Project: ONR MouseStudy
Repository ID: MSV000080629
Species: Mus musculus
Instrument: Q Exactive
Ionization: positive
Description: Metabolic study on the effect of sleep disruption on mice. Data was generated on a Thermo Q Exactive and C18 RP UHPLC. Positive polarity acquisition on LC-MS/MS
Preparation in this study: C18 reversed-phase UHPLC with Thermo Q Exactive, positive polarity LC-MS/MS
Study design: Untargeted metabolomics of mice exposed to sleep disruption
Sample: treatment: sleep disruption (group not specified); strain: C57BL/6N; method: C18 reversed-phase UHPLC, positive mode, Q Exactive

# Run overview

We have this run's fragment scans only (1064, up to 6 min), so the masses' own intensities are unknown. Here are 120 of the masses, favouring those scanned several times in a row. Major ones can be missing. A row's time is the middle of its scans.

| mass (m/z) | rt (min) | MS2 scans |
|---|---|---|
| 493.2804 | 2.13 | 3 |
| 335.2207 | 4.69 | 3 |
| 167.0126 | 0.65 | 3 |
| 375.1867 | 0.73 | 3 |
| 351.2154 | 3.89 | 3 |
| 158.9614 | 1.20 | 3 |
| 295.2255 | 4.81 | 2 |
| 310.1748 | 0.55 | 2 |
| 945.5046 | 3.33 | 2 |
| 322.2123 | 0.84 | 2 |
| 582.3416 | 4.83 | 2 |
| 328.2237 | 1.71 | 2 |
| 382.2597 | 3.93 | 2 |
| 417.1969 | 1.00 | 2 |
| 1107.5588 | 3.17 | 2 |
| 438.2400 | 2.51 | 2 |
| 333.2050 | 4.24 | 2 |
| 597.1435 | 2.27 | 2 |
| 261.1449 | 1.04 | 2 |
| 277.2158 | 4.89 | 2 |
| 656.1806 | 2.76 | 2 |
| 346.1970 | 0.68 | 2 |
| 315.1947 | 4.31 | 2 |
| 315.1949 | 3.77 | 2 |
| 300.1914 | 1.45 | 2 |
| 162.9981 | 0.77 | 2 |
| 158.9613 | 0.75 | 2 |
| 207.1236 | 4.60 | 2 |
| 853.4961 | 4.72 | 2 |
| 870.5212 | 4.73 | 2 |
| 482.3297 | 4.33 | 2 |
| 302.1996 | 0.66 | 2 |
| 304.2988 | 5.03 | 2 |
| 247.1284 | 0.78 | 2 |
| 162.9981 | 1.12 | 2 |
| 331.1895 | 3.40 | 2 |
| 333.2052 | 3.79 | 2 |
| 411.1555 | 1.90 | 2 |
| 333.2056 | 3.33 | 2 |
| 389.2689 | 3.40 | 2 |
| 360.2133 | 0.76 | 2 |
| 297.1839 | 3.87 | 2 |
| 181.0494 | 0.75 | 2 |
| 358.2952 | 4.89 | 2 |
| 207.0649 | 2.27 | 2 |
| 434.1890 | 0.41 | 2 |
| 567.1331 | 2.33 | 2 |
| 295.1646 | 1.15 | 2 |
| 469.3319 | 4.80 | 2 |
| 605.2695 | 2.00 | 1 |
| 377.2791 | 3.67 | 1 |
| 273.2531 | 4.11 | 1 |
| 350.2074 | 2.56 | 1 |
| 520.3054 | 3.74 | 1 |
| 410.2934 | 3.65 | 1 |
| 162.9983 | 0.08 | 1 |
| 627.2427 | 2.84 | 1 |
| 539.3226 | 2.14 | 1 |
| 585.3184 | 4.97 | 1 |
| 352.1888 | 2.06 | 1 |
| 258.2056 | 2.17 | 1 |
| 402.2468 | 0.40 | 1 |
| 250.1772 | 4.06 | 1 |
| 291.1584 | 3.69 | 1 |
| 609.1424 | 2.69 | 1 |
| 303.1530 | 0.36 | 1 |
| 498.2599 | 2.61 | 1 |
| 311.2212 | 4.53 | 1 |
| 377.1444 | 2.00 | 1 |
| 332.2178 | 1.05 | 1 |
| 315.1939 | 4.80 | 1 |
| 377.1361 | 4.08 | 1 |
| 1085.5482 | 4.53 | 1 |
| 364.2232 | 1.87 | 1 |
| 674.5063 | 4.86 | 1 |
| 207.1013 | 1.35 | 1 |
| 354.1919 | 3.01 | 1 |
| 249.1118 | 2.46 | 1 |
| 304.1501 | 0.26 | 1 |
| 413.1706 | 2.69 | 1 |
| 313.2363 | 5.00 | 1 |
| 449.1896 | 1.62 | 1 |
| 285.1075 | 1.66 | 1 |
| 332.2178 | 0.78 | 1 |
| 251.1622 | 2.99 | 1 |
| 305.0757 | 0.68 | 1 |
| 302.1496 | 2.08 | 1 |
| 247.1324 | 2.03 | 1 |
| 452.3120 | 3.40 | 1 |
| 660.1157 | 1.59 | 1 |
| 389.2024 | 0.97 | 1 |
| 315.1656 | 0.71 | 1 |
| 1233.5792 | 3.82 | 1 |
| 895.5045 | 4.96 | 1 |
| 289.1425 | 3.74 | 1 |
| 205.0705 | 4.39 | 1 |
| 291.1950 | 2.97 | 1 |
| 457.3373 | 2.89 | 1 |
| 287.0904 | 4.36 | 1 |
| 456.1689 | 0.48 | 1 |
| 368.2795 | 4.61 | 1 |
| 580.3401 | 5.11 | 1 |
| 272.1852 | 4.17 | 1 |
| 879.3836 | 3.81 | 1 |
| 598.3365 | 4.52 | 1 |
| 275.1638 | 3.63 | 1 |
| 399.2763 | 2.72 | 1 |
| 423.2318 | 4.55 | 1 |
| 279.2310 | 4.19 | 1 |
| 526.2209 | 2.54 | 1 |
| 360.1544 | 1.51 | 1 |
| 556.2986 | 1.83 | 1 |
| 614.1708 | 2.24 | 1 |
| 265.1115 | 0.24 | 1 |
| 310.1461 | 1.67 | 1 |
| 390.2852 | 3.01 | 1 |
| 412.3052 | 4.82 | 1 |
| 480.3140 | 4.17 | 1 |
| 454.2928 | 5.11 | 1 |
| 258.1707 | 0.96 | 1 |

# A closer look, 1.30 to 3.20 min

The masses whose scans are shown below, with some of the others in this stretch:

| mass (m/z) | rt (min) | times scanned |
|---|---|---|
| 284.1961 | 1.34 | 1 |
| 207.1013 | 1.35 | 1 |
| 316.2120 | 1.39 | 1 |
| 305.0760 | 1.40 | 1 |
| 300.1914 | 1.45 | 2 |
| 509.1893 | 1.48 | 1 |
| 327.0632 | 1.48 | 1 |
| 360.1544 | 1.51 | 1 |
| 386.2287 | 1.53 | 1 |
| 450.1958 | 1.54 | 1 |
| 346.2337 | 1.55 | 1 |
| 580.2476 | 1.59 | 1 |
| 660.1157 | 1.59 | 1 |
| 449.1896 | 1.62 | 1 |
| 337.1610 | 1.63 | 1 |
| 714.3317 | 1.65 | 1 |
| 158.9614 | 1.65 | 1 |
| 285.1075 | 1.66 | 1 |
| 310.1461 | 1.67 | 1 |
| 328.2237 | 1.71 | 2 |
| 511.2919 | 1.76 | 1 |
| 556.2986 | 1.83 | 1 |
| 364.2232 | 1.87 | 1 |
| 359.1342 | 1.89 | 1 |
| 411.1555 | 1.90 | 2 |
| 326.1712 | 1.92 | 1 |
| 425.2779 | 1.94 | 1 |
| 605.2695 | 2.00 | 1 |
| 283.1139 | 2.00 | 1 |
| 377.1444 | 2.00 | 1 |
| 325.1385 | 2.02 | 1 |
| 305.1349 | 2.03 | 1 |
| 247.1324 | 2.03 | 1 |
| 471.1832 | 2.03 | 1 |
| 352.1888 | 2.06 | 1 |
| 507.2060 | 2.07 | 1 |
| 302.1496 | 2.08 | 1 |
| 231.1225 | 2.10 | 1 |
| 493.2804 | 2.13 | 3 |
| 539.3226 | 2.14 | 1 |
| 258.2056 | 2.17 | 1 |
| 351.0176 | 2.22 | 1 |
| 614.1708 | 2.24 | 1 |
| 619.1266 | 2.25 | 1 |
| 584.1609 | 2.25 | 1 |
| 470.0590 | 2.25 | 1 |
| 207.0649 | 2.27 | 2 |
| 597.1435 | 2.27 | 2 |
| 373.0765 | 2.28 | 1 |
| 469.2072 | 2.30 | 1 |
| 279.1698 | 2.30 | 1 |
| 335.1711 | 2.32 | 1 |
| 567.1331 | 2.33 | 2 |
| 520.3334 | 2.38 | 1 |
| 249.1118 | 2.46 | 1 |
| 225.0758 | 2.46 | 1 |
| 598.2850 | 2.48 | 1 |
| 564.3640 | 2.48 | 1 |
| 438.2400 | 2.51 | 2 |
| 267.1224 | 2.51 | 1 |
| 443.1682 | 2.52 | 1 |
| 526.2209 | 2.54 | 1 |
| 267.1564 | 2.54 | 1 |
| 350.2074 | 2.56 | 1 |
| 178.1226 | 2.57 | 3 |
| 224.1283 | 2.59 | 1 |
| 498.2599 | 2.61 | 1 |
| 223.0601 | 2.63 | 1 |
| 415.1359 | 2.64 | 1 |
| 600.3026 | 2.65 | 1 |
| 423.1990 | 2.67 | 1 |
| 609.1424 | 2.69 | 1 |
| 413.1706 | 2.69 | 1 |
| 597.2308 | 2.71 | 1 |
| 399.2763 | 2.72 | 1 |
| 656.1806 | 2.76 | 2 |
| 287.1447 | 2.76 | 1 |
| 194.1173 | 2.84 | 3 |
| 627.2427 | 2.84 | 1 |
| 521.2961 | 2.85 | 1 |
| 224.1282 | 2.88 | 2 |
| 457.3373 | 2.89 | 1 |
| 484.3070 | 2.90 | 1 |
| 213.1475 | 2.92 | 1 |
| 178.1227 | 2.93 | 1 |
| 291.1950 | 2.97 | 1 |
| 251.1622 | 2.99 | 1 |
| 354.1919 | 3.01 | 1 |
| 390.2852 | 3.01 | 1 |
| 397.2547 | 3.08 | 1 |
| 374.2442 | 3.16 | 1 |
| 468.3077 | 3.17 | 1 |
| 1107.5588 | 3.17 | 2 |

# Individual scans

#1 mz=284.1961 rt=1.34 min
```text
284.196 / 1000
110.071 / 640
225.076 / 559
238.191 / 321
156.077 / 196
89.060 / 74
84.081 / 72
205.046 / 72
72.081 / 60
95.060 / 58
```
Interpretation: Likely formula C14H25N3O3 ([M+H]+, ion C14H26N3O3+). Likely class: Carboxylic acids and derivatives.
Candidates for C14H25N3O3 [M+H]+, with the chance of each:
0.13 CCCCCCCC(O)NC(Cc1cnc[nH]1)C(=O)O (in silico)
0.87 other
Peaks:
m/z 284.196 precursor
m/z 238.191 C13H24N3O+ (CH2O2 lost)
m/z 156.077 C6H10N3O2+ (C8H16O lost)
m/z 110.071 C5H8N3+ (C9H18O3 lost)
m/z 95.060 C5H7N2+ (C9H19NO3 lost)
m/z 84.081 C5H10N+
m/z 72.081 C4H10N+

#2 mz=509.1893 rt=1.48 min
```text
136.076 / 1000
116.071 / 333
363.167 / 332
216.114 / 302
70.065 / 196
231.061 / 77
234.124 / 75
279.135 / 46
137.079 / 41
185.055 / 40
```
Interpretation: Likely formula C22H28N4O10 ([M+H]+, ion C22H29N4O10+).
Candidates for C22H28N4O10 [M+H]+, with the chance of each:
0.22 NC(CC(=O)O)C(=O)NC(CC(=O)O)C(=O)NC(Cc1ccc(O)cc1)C(=O)N1CCCC1C(=O)O (in silico)
0.78 other
Peaks:
m/z 279.135 C14H19N2O4+
m/z 234.124 C12H16N3O2+
m/z 231.061 C8H11N2O6+
m/z 216.114 C12H14N3O+
m/z 185.055 C7H9N2O4+
m/z 136.076 C8H10NO+
m/z 116.071 C5H10NO2+
m/z 70.065 C4H8N+

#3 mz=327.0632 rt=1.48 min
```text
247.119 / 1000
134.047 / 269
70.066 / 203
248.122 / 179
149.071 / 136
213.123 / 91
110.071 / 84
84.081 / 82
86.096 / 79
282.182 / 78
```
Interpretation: Low-mass fragments fit 86.096 C5H12N+, 84.081 C5H10N+, 70.066 C4H8N+.

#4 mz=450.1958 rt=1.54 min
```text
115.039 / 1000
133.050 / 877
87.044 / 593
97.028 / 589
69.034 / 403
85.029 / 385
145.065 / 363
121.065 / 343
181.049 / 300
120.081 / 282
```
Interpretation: Composition C19H32NO11+; not identified further. Likely class: Phenols.
Peaks:
m/z 181.049 C9H9O4+
m/z 145.065 C10H9O+
m/z 133.050 C5H9O4+
m/z 121.065 C8H9O+
m/z 115.039 C5H7O3+
m/z 97.028 C5H5O2+
m/z 87.044 C4H7O2+
m/z 85.029 C4H5O2+
m/z 69.034 C4H5O+

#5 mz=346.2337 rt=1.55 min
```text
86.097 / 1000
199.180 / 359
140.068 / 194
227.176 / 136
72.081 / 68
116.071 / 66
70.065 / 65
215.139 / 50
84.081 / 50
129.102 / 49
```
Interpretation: Likely formula C16H31N3O5 ([M+H]+, ion C16H32N3O5+). Likely class: Polypeptides.
Peaks:
m/z 227.176 C12H23N2O2+ (C4H9NO3 lost)
m/z 215.139 C10H19N2O3+ (C6H13NO2 lost)
m/z 199.180 C11H23N2O+ (C5H9NO4 lost)
m/z 129.102 C6H13N2O+
m/z 116.071 C5H10NO2+
m/z 86.097 C5H12N+
m/z 84.081 C5H10N+
m/z 72.081 C4H10N+
m/z 70.065 C4H8N+

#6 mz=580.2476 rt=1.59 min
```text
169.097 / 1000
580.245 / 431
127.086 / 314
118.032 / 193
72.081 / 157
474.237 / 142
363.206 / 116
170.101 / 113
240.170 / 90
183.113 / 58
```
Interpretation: Low-mass fragments fit 72.081 C4H10N+.

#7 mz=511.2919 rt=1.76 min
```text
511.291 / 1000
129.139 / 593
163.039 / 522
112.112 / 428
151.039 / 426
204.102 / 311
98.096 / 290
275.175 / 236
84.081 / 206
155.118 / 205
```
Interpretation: Likely formula C28H38N4O5 ([M+H]+, ion C28H39N4O5+).
Candidates for C28H38N4O5 [M+H]+, with the chance of each:
0.24 NCCCNCCCCNCCCN(C(=O)C=Cc1ccc(O)cc1)C(=O)C=Cc1ccc(O)c(O)c1
0.06 O=C1CC(c2ccc(O)cc2)NCCCNCCCCN(C(=O)C=Cc2ccc(O)c(O)c2)CCCN1 (in silico)
0.70 other
Peaks:
m/z 511.291 precursor
m/z 275.175 C16H23N2O2+
m/z 204.102 C12H14NO2+
m/z 163.039 C9H7O3+
m/z 155.118 C8H15N2O+
m/z 151.039 C8H7O3+
m/z 129.139 C7H17N2+
m/z 112.112 C7H14N+
m/z 98.096 C6H12N+
m/z 84.081 C5H10N+

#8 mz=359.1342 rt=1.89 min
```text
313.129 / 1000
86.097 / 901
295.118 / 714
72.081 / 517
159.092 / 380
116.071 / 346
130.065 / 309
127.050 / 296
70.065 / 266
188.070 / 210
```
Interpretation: Likely formula C17H18N4O5 ([M+H]+, ion C17H19N4O5+). Likely class: Carboxylic acids and derivatives.
Candidates for C17H18N4O5 [M+H]+, with the chance of each:
0.09 CN1CC(=O)N(CC(=O)NC(Cc2c[nH]c3ccccc23)C(=O)O)C1=O (in silico)
0.03 CC1NC(=O)N(CC(=O)NC(Cc2c[nH]c3ccccc23)C(=O)O)C1=O (in silico)
0.88 other
Peaks:
m/z 313.129 C16H17N4O3+ (CH2O2 lost)
m/z 295.118 C16H15N4O2+ (CH2O2 + H2O lost)
m/z 188.070 C11H10NO2+ (C6H9N3O3 lost)
m/z 159.092 C10H11N2+
m/z 130.065 C9H8N+
m/z 127.050 C5H7N2O2+
m/z 116.071 C5H10NO2+
m/z 86.097 C5H12N+
m/z 72.081 C4H10N+
m/z 70.065 C4H8N+

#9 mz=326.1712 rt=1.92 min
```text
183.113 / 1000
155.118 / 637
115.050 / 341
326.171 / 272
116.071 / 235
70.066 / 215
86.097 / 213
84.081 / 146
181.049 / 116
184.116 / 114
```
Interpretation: Composition C15H24N3O5+; not identified further. Likely class: Carboxylic acids and derivatives.
Peaks:
m/z 326.171 precursor
m/z 183.113 C9H15N2O2+ (C6H9NO3 lost)
m/z 181.049 C9H9O4+ (C6H15N3O lost)
m/z 155.118 C8H15N2O+ (C7H9NO4 lost)
m/z 116.071 C5H10NO2+
m/z 115.050 C4H7N2O2+
m/z 86.097 C5H12N+
m/z 84.081 C5H10N+
m/z 70.066 C4H8N+

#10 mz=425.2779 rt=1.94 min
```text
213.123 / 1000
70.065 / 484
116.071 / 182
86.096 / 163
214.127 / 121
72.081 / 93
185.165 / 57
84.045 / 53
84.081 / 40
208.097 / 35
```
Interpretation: Likely formula C21H36N4O5 ([M+H]+, ion C21H37N4O5+). Likely class: Polypeptides.
Candidates for C21H36N4O5 [M+H]+, with the chance of each:
0.08 CC(C)CC(N)C(=O)NC(C(=O)N1CCCC1C(=O)N1CCCC1C(=O)O)C(C)C
0.05 CCC(C)C(N)C(=O)NC(C(=O)N1CCCC1C(=O)N1CCCC1C(=O)O)C(C)C (in silico)
0.04 CCC(C)C(NC(=O)C(N)C(C)C)C(=O)N1CCCC1C(=O)N1CCCC1C(=O)O (in silico)
0.83 other
Peaks:
m/z 213.123 C10H17N2O3+
m/z 185.165 C10H21N2O+
m/z 116.071 C5H10NO2+
m/z 86.096 C5H12N+
m/z 84.081 C5H10N+
m/z 84.045 C4H6NO+
m/z 72.081 C4H10N+
m/z 70.065 C4H8N+

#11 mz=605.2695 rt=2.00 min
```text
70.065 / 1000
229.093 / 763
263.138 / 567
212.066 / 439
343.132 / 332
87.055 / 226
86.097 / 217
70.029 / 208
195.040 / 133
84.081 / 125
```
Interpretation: Likely formula C26H36N8O9 ([M+H]+, ion C26H37N8O9+). Likely class: Polypeptides.
Candidates for C26H36N8O9 [M+H]+, with the chance of each:
0.22 NC(=O)CC(N)C(=O)NC(CC(N)=O)C(=O)NC(CC(N)=O)C(=O)N1CCCC1C(=O)NC(Cc1ccccc1)C(=O)O (in silico)
0.78 other
Peaks:
m/z 263.138 C14H19N2O3+
m/z 212.066 C8H10N3O4+
m/z 195.040 C8H7N2O4+
m/z 87.055 C3H7N2O+
m/z 86.097 C5H12N+
m/z 84.081 C5H10N+
m/z 70.065 C4H8N+
m/z 70.029 C3H4NO+

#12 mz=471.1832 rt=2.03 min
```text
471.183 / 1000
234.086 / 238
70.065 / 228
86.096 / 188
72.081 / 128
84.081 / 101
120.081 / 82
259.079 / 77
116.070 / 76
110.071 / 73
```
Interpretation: Low-mass fragments fit 120.081 C8H10N+, 116.070 C5H10NO2+, 86.096 C5H12N+, 84.081 C5H10N+, 72.081 C4H10N+, 70.065 C4H8N+.

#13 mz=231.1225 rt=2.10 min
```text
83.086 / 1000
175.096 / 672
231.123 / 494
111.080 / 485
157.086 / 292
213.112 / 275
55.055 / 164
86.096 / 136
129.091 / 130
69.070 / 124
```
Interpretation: C11H19O5+ fits the precursor's mass; [M+H]+ of C11H18O5. Structure not assigned.
Peaks:
m/z 231.123 precursor
m/z 213.112 C11H17O4+ (H2O lost)
m/z 175.096 C8H15O4+ (C3H4O lost)
m/z 157.086 C8H13O3+ (C3H6O2 lost)
m/z 129.091 C7H13O2+ (C4H6O3 lost)
m/z 111.080 C7H11O+ (C4H8O4 lost)
m/z 83.086 C6H11+ (C5H8O5 lost)
m/z 69.070 C5H9+ (C6H10O5 lost)
m/z 55.055 C4H7+ (C7H12O5 lost)

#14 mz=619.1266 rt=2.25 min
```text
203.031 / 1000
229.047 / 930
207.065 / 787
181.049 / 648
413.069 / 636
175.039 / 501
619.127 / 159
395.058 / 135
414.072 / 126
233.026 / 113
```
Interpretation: Likely formula C26H28O16 ([M+Na]+, ion C26H28NaO16+). Likely class: Organooxygen compounds.
Candidates for C26H28O16 [M+Na]+, with the chance of each:
0.15 COc1cc(C=CC(=O)OC(C(=O)O)C(O)C(O)C(OC(=O)c2cc(OC)c(O)c(OC)c2)C(=O)O)cc(OC)c1O (in silico)
0.85 other
Peaks:
m/z 619.127 precursor
m/z 233.026 C6H10NaO8+
m/z 229.047 C11H10NaO4+
m/z 207.065 C11H11O4+
m/z 203.031 C9H8NaO4+
m/z 181.049 C9H9O4+
m/z 175.039 C10H7O3+

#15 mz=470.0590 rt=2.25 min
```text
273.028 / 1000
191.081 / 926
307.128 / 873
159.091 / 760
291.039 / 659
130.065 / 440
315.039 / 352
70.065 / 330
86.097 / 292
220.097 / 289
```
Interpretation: Low-mass fragments fit 159.091 C10H11N2+, 130.065 C9H8N+, 86.097 C5H12N+, 70.065 C4H8N+.

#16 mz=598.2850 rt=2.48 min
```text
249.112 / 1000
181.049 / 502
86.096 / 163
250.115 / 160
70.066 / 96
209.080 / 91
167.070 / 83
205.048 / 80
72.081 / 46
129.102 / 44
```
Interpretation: Likely formula C29H40O12 ([M+NH4]+, ion C29H44NO12+). Likely class: Lignan glycosides.
Peaks:
m/z 249.112 C14H17O4+
m/z 209.080 C11H13O4+
m/z 181.049 C9H9O4+
m/z 167.070 C9H11O3+

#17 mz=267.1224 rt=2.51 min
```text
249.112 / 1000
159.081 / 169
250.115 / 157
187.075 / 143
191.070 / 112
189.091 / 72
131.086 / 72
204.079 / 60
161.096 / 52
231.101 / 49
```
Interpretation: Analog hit: Citrinin | CC1=c2c(C)c(O)c(C(=O)O)c(O)c2=COC1C | [M+H]+ | delta +16.0313 | +CH4. Likely C14H18O5, observed as [M+H]+. Treat the relationship as a lead only.
Peaks:
m/z 249.112 C14H17O4+ (H2O lost)
m/z 231.101 C14H15O3+ (2 H2O lost)
m/z 191.070 C11H11O3+ (C3H8O2 lost)
m/z 189.091 C12H13O2+ (C2H6O3 lost)
m/z 187.075 C12H11O2+
m/z 159.081 C11H11O+ (C3H8O4 lost)
m/z 131.086 C10H11+ (C4H8O5 lost)

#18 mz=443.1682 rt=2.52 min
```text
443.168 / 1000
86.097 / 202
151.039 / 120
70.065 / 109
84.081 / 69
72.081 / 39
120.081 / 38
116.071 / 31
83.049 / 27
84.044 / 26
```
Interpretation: Low-mass fragments fit 120.081 C8H10N+, 116.071 C5H10NO2+, 86.097 C5H12N+, 84.081 C5H10N+, 84.044 C4H6NO+, 72.081 C4H10N+, 70.065 C4H8N+. Candidate ion formulas, none certain: C19H27N2O10+, score 0.10.

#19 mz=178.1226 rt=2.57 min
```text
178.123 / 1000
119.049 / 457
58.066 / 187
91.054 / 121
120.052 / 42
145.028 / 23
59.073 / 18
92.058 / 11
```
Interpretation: Composition C11H16NO+; not identified further. Likely class: Benzene and substituted derivatives.
Candidates for C11H16NO [M]+, with the chance of each:
0.34 (3-formylphenyl)methyl-trimethylazanium, C[N+](C)(C)Cc1cccc(C=O)c1
0.27 (2-formylphenyl)methyl-trimethylazanium, C[N+](C)(C)Cc1ccccc1C=O
0.16 trimethyl(phenacyl)azanium, C[N+](C)(C)CC(=O)c1ccccc1
0.04 (4-formylphenyl)methyl-trimethylazanium, C[N+](C)(C)Cc1ccc(C=O)cc1
0.19 other
Peaks:
m/z 178.123 precursor
m/z 119.049 C8H7O+ (C3H9N lost)
m/z 91.054 C7H7+ (C4H9NO lost)
m/z 58.066 C3H8N+ (C8H8O lost)

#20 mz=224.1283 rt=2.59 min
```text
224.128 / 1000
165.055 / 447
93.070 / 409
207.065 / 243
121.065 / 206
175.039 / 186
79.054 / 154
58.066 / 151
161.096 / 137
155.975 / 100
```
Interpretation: Composition C12H18NO3+; not identified further.
Peaks:
m/z 224.128 precursor
m/z 165.055 C9H9O3+ (C3H9N lost)
m/z 161.096 C11H13O+ (CH5NO2 lost)
m/z 121.065 C8H9O+ (C4H9NO2 lost)
m/z 93.070 C7H9+ (C5H9NO3 lost)
m/z 79.054 C6H7+ (C6H11NO3 lost)
m/z 58.066 C3H8N+ (C9H10O3 lost)

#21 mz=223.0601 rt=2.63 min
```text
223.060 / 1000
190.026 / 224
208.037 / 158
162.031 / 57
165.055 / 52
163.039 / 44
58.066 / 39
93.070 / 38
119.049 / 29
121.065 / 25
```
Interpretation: Likely formula C11H10O5 ([M+H]+, ion C11H11O5+).
Candidates for C11H10O5 [M+H]+, with the chance of each:
0.09 Fraxidin, COc1cc2ccc(=O)oc2c(O)c1OC
0.08 Isofraxidin, COc1cc2ccc(=O)oc2c(OC)c1O
0.83 other
Peaks:
m/z 223.060 precursor
m/z 208.037 C10H8O5+•
m/z 190.026 C10H6O4+•
m/z 165.055 C9H9O3+ (C2H2O2 lost)
m/z 163.039 C9H7O3+ (C2H4O2 lost)
m/z 162.031 C9H6O3+•
m/z 121.065 C8H9O+ (C3H2O4 lost)
m/z 119.049 C8H7O+ (C3H4O4 lost)
m/z 93.070 C7H9+ (C4H2O5 lost)

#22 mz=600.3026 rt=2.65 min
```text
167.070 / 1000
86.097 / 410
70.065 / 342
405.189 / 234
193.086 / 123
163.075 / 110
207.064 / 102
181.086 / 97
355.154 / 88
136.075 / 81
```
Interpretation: Composition C29H46NO12+; not identified further. A better scan would help confirm this.
Peaks:
m/z 405.189 C22H29O7+ (C7H17NO5 lost)
m/z 207.064 C11H11O4+
m/z 193.086 C11H13O3+
m/z 181.086 C10H13O3+
m/z 167.070 C9H11O3+
m/z 163.075 C10H11O2+

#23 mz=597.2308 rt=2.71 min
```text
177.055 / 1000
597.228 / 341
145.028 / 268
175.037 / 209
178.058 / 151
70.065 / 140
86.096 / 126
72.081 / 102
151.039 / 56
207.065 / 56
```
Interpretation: Low-mass fragments fit 86.096 C5H12N+, 72.081 C4H10N+, 70.065 C4H8N+.

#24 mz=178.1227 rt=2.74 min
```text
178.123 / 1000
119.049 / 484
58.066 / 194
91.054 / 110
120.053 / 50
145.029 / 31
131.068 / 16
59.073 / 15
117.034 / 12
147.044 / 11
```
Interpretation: Composition C11H16NO+; not identified further. Likely class: Benzene and substituted derivatives.
Candidates for C11H16NO [M]+, with the chance of each:
0.34 (3-formylphenyl)methyl-trimethylazanium, C[N+](C)(C)Cc1cccc(C=O)c1
0.27 (2-formylphenyl)methyl-trimethylazanium, C[N+](C)(C)Cc1ccccc1C=O
0.16 trimethyl(phenacyl)azanium, C[N+](C)(C)CC(=O)c1ccccc1
0.04 (4-formylphenyl)methyl-trimethylazanium, C[N+](C)(C)Cc1ccc(C=O)cc1
0.19 other
Peaks:
m/z 178.123 precursor
m/z 119.049 C8H7O+ (C3H9N lost)
m/z 91.054 C7H7+ (C4H9NO lost)
m/z 58.066 C3H8N+ (C8H8O lost)

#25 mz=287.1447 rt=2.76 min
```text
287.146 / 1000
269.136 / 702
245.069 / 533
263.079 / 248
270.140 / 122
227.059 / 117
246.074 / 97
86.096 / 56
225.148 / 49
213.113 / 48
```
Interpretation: Best ion formula, uncertain: C12H24NaO6+.

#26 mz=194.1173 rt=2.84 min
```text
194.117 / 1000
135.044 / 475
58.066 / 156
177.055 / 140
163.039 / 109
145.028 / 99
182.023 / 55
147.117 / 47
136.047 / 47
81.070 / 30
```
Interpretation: Composition C11H16NO2+; not identified further.
Candidates for C11H16NO2 [M]+, with the chance of each:
0.15 (4-carboxyphenyl)methyl-trimethylazanium, C[N+](C)(C)Cc1ccc(C(=O)O)cc1
0.85 other
Peaks:
m/z 194.117 precursor
m/z 135.044 C8H7O2+ (C3H9N lost)
m/z 81.070 C6H9+ (C5H7NO2 lost)
m/z 58.066 C3H8N+ (C8H8O2 lost)

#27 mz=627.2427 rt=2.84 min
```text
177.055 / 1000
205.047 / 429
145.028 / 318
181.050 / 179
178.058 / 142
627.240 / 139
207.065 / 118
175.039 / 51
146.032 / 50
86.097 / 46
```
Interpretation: Likely formula C31H40O12 ([M+Na]+, ion C31H40NaO12+). A better scan would help confirm this.
Candidates for C31H40O12 [M+Na]+, with the chance of each:
0.13 COc1cc(C(O)C(CO)Oc2c(OC)cc(C(O)C(CO)Oc3ccc(CCCO)cc3OC)cc2OC)ccc1O (in silico)
0.12 COc1cc(C(O)C(CO)Oc2ccc(C(O)C(CO)Oc3c(OC)cc(CCCO)cc3OC)cc2OC)ccc1O
0.75 other
Peaks:
m/z 627.240 precursor
m/z 207.065 C11H11O4+
m/z 205.047 C9H10NaO4+
m/z 181.050 C9H9O4+
m/z 177.055 C10H9O3+
m/z 175.039 C10H7O3+
m/z 145.028 C9H5O2+

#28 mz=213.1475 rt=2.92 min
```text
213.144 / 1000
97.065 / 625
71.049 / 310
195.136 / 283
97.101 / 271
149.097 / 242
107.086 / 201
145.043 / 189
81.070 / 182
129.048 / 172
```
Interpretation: Mass differences fit H2O to 195.136. Low-mass fragments fit 107.086 C8H11+, 97.101 C7H13+, 81.070 C6H9+.

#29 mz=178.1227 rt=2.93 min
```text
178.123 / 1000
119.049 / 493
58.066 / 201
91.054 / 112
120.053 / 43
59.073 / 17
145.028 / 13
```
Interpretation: Composition C11H16NO+; not identified further. Likely class: Benzene and substituted derivatives.
Candidates for C11H16NO [M]+, with the chance of each:
0.34 (3-formylphenyl)methyl-trimethylazanium, C[N+](C)(C)Cc1cccc(C=O)c1
0.27 (2-formylphenyl)methyl-trimethylazanium, C[N+](C)(C)Cc1ccccc1C=O
0.16 trimethyl(phenacyl)azanium, C[N+](C)(C)CC(=O)c1ccccc1
0.04 (4-formylphenyl)methyl-trimethylazanium, C[N+](C)(C)Cc1ccc(C=O)cc1
0.19 other
Peaks:
m/z 178.123 precursor
m/z 119.049 C8H7O+ (C3H9N lost)
m/z 91.054 C7H7+ (C4H9NO lost)
m/z 58.066 C3H8N+ (C8H8O lost)

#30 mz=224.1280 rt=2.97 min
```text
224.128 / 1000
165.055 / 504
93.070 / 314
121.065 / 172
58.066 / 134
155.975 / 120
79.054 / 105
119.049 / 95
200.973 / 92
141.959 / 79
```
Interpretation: Composition C12H18NO3+; not identified further.
Peaks:
m/z 224.128 precursor
m/z 165.055 C9H9O3+ (C3H9N lost)
m/z 121.065 C8H9O+ (C4H9NO2 lost)
m/z 119.049 C8H7O+ (C4H11NO2 lost)
m/z 93.070 C7H9+ (C5H9NO3 lost)
m/z 79.054 C6H7+ (C6H11NO3 lost)
m/z 58.066 C3H8N+ (C9H10O3 lost)

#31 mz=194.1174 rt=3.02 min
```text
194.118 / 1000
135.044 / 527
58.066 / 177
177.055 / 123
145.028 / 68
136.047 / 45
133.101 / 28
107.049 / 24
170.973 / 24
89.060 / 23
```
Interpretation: Composition C11H16NO2+; not identified further.
Candidates for C11H16NO2 [M]+, with the chance of each:
0.15 (4-carboxyphenyl)methyl-trimethylazanium, C[N+](C)(C)Cc1ccc(C(=O)O)cc1
0.85 other
Peaks:
m/z 194.118 precursor
m/z 135.044 C8H7O2+ (C3H9N lost)
m/z 133.101 C10H13+ (CH3NO2 lost)
m/z 107.049 C7H7O+ (C4H9NO lost)
m/z 58.066 C3H8N+ (C8H8O2 lost)

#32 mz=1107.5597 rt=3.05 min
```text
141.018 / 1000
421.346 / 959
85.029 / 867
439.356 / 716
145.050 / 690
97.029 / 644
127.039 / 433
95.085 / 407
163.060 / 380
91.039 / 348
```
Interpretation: [M+H]+ of C53H86O24; a weak lead is CC1(C)CC2C3=CCC4C5(C)CCC(OC6OC(C(=O)O)C(O)C(O)C6OC6OC(CO)C(O)C(O)C6OC6OC(CO)C(O)C(O)C6O)C(C)(CO)C5CCC4(C)C3(C)CCC2(C)C(OC2OCC(O)C(O)C2O)C1O or something close to it. Likely class: Prenol lipids.
Peaks:
m/z 439.356 C30H47O2+
m/z 421.346 C30H45O+
m/z 163.060 C6H11O5+
m/z 145.050 C6H9O4+
m/z 141.018 C6H5O4+
m/z 127.039 C6H7O3+
m/z 97.029 C5H5O2+
m/z 95.085 C7H11+
m/z 91.039 C3H7O3+
m/z 85.029 C4H5O2+

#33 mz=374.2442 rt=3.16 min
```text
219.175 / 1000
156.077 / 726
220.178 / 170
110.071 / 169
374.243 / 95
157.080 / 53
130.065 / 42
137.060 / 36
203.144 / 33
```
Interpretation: Likely formula C21H31N3O3 ([M+H]+, ion C21H32N3O3+). Likely class: Carboxylic acids and derivatives.
Candidates for C21H31N3O3 [M+H]+, with the chance of each:
0.20 CC(C)(C)c1cc(CNC(Cc2cnc[nH]2)C(=O)O)cc(C(C)(C)C)c1O (in silico)
0.80 other
Peaks:
m/z 374.243 precursor
m/z 219.175 C15H23O+ (C6H9N3O2 lost)
m/z 156.077 C6H10N3O2+
m/z 130.065 C9H8N+
m/z 110.071 C5H8N3+

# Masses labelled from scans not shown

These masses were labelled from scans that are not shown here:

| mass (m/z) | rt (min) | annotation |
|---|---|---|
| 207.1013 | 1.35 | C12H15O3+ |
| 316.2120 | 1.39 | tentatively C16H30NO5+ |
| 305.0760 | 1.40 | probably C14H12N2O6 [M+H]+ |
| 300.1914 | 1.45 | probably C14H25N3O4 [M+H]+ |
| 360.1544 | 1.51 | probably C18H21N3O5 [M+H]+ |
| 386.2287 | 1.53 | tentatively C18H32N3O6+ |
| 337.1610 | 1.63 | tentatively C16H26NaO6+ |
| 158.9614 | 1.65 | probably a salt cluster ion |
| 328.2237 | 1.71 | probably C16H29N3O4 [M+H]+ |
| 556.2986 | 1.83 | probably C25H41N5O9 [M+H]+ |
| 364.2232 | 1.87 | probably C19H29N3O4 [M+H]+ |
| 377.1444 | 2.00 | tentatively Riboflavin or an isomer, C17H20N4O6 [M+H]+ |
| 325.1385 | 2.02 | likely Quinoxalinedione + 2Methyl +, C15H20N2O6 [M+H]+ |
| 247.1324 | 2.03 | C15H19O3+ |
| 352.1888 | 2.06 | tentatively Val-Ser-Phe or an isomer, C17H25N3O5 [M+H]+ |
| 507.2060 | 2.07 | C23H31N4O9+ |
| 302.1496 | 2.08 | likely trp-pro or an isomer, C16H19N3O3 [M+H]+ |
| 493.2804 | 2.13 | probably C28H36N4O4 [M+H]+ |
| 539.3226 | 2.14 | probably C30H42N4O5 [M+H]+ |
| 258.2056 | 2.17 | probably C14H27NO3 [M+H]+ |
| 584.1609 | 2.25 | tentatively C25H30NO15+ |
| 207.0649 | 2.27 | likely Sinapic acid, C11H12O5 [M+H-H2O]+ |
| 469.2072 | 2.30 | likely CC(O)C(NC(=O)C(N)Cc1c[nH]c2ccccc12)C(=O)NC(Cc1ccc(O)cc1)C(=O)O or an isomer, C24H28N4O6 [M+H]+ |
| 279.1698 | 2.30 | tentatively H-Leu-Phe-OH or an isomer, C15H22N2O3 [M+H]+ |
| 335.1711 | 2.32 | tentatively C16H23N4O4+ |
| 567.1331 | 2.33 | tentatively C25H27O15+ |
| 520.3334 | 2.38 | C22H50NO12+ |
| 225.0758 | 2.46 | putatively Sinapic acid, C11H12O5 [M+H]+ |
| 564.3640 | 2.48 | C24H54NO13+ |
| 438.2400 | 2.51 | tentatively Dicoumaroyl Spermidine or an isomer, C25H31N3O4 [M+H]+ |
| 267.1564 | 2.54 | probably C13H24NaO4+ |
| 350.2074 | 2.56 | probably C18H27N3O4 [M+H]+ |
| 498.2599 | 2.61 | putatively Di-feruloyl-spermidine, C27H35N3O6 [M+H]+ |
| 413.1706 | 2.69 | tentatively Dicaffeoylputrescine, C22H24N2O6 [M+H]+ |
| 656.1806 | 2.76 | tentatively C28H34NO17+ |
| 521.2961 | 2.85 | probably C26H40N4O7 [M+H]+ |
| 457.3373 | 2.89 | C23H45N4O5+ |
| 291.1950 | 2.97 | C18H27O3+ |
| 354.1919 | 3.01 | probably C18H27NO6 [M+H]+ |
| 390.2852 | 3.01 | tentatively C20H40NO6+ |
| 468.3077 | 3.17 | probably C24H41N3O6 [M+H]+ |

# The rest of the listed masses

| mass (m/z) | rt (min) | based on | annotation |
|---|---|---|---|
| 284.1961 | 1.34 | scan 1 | probably C14H25N3O3 [M+H]+ |
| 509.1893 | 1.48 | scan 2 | probably C22H28N4O10 [M+H]+ |
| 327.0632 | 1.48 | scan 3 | unlabelled |
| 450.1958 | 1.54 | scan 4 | C19H32NO11+ |
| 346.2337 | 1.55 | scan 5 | probably C16H31N3O5 [M+H]+ |
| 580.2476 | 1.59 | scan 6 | unlabelled |
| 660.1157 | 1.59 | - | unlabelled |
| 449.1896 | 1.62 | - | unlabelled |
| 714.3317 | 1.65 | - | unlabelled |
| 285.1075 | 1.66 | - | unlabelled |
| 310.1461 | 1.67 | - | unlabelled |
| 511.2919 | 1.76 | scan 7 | probably C28H38N4O5 [M+H]+ |
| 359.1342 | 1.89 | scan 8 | probably C17H18N4O5 [M+H]+ |
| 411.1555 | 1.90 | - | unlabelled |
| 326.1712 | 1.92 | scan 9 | C15H24N3O5+ |
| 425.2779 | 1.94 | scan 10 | probably C21H36N4O5 [M+H]+ |
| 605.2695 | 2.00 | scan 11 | probably C26H36N8O9 [M+H]+ |
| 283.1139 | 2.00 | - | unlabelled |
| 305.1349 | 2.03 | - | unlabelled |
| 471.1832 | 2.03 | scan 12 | unlabelled |
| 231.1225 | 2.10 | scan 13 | probably C11H18O5 [M+H]+ |
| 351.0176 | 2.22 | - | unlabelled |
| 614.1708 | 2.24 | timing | probably [M+NH4]+ of the molecule that gives 619.1266 (C26H28O16) |
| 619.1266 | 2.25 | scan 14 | probably C26H28O16 [M+Na]+ |
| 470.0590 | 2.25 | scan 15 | unlabelled |
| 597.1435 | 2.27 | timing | probably [M+H]+ of the molecule that gives 619.1266 (C26H28O16) |
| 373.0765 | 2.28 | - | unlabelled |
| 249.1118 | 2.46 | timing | probably [M+H-H2O]+ of the molecule that gives 267.1224 (C14H18O5) |
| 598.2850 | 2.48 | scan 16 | probably C29H40O12 [M+NH4]+ |
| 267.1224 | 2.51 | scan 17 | probably C14H18O5 [M+H]+ |
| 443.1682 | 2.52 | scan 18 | unlabelled |
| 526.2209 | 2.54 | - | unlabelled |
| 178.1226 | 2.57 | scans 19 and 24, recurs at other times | C11H16NO+ (perhaps background, or a peak's tail) |
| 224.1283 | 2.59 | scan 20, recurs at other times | C12H18NO3+ (perhaps background, or a peak's tail) |
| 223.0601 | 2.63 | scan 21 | probably C11H10O5 [M+H]+ |
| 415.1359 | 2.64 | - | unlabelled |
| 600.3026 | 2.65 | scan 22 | probably C29H46NO12+ |
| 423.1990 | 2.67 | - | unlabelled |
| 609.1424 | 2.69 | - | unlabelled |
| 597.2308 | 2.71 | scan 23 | unlabelled |
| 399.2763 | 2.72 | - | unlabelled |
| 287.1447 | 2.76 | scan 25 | tentatively C12H24NaO6+ |
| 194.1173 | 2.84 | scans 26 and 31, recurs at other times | C11H16NO2+ (perhaps background, or a peak's tail) |
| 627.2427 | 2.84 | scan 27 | probably C31H40O12 [M+Na]+ |
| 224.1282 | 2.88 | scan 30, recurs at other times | C12H18NO3+ (perhaps background, or a peak's tail) |
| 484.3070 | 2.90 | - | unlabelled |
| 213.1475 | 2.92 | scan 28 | unlabelled |
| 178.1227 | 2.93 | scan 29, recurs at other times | C11H16NO+ (perhaps background, or a peak's tail) |
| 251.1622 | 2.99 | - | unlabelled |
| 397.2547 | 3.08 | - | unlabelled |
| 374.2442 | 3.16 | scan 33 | probably C21H31N3O3 [M+H]+ |
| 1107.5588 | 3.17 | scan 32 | tentatively CC1(C)CC2C3=CCC4C5(C)CCC(OC6OC(C(=O)O)C(O)C(O)C6OC6OC(CO)C(O)C(O)C6OC6OC(CO)C(O)C(O)C6O)C(C)(CO)C5CCC4(C)C3(C)CCC2(C)C(OC2OCC(O)C(O)C2O)C1O or an isomer, C53H86O24 [M+H]+ |

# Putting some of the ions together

- At 2.25 min, 3 masses probably come from one molecule, C26H28O16: 619.1266 [M+Na]+, 597.1435 [M+H]+ and 614.1708 [M+NH4]+.
- At 2.51 min, 2 masses probably come from one molecule, C14H18O5: 267.1224 [M+H]+ and 249.1118 [M+H-H2O]+.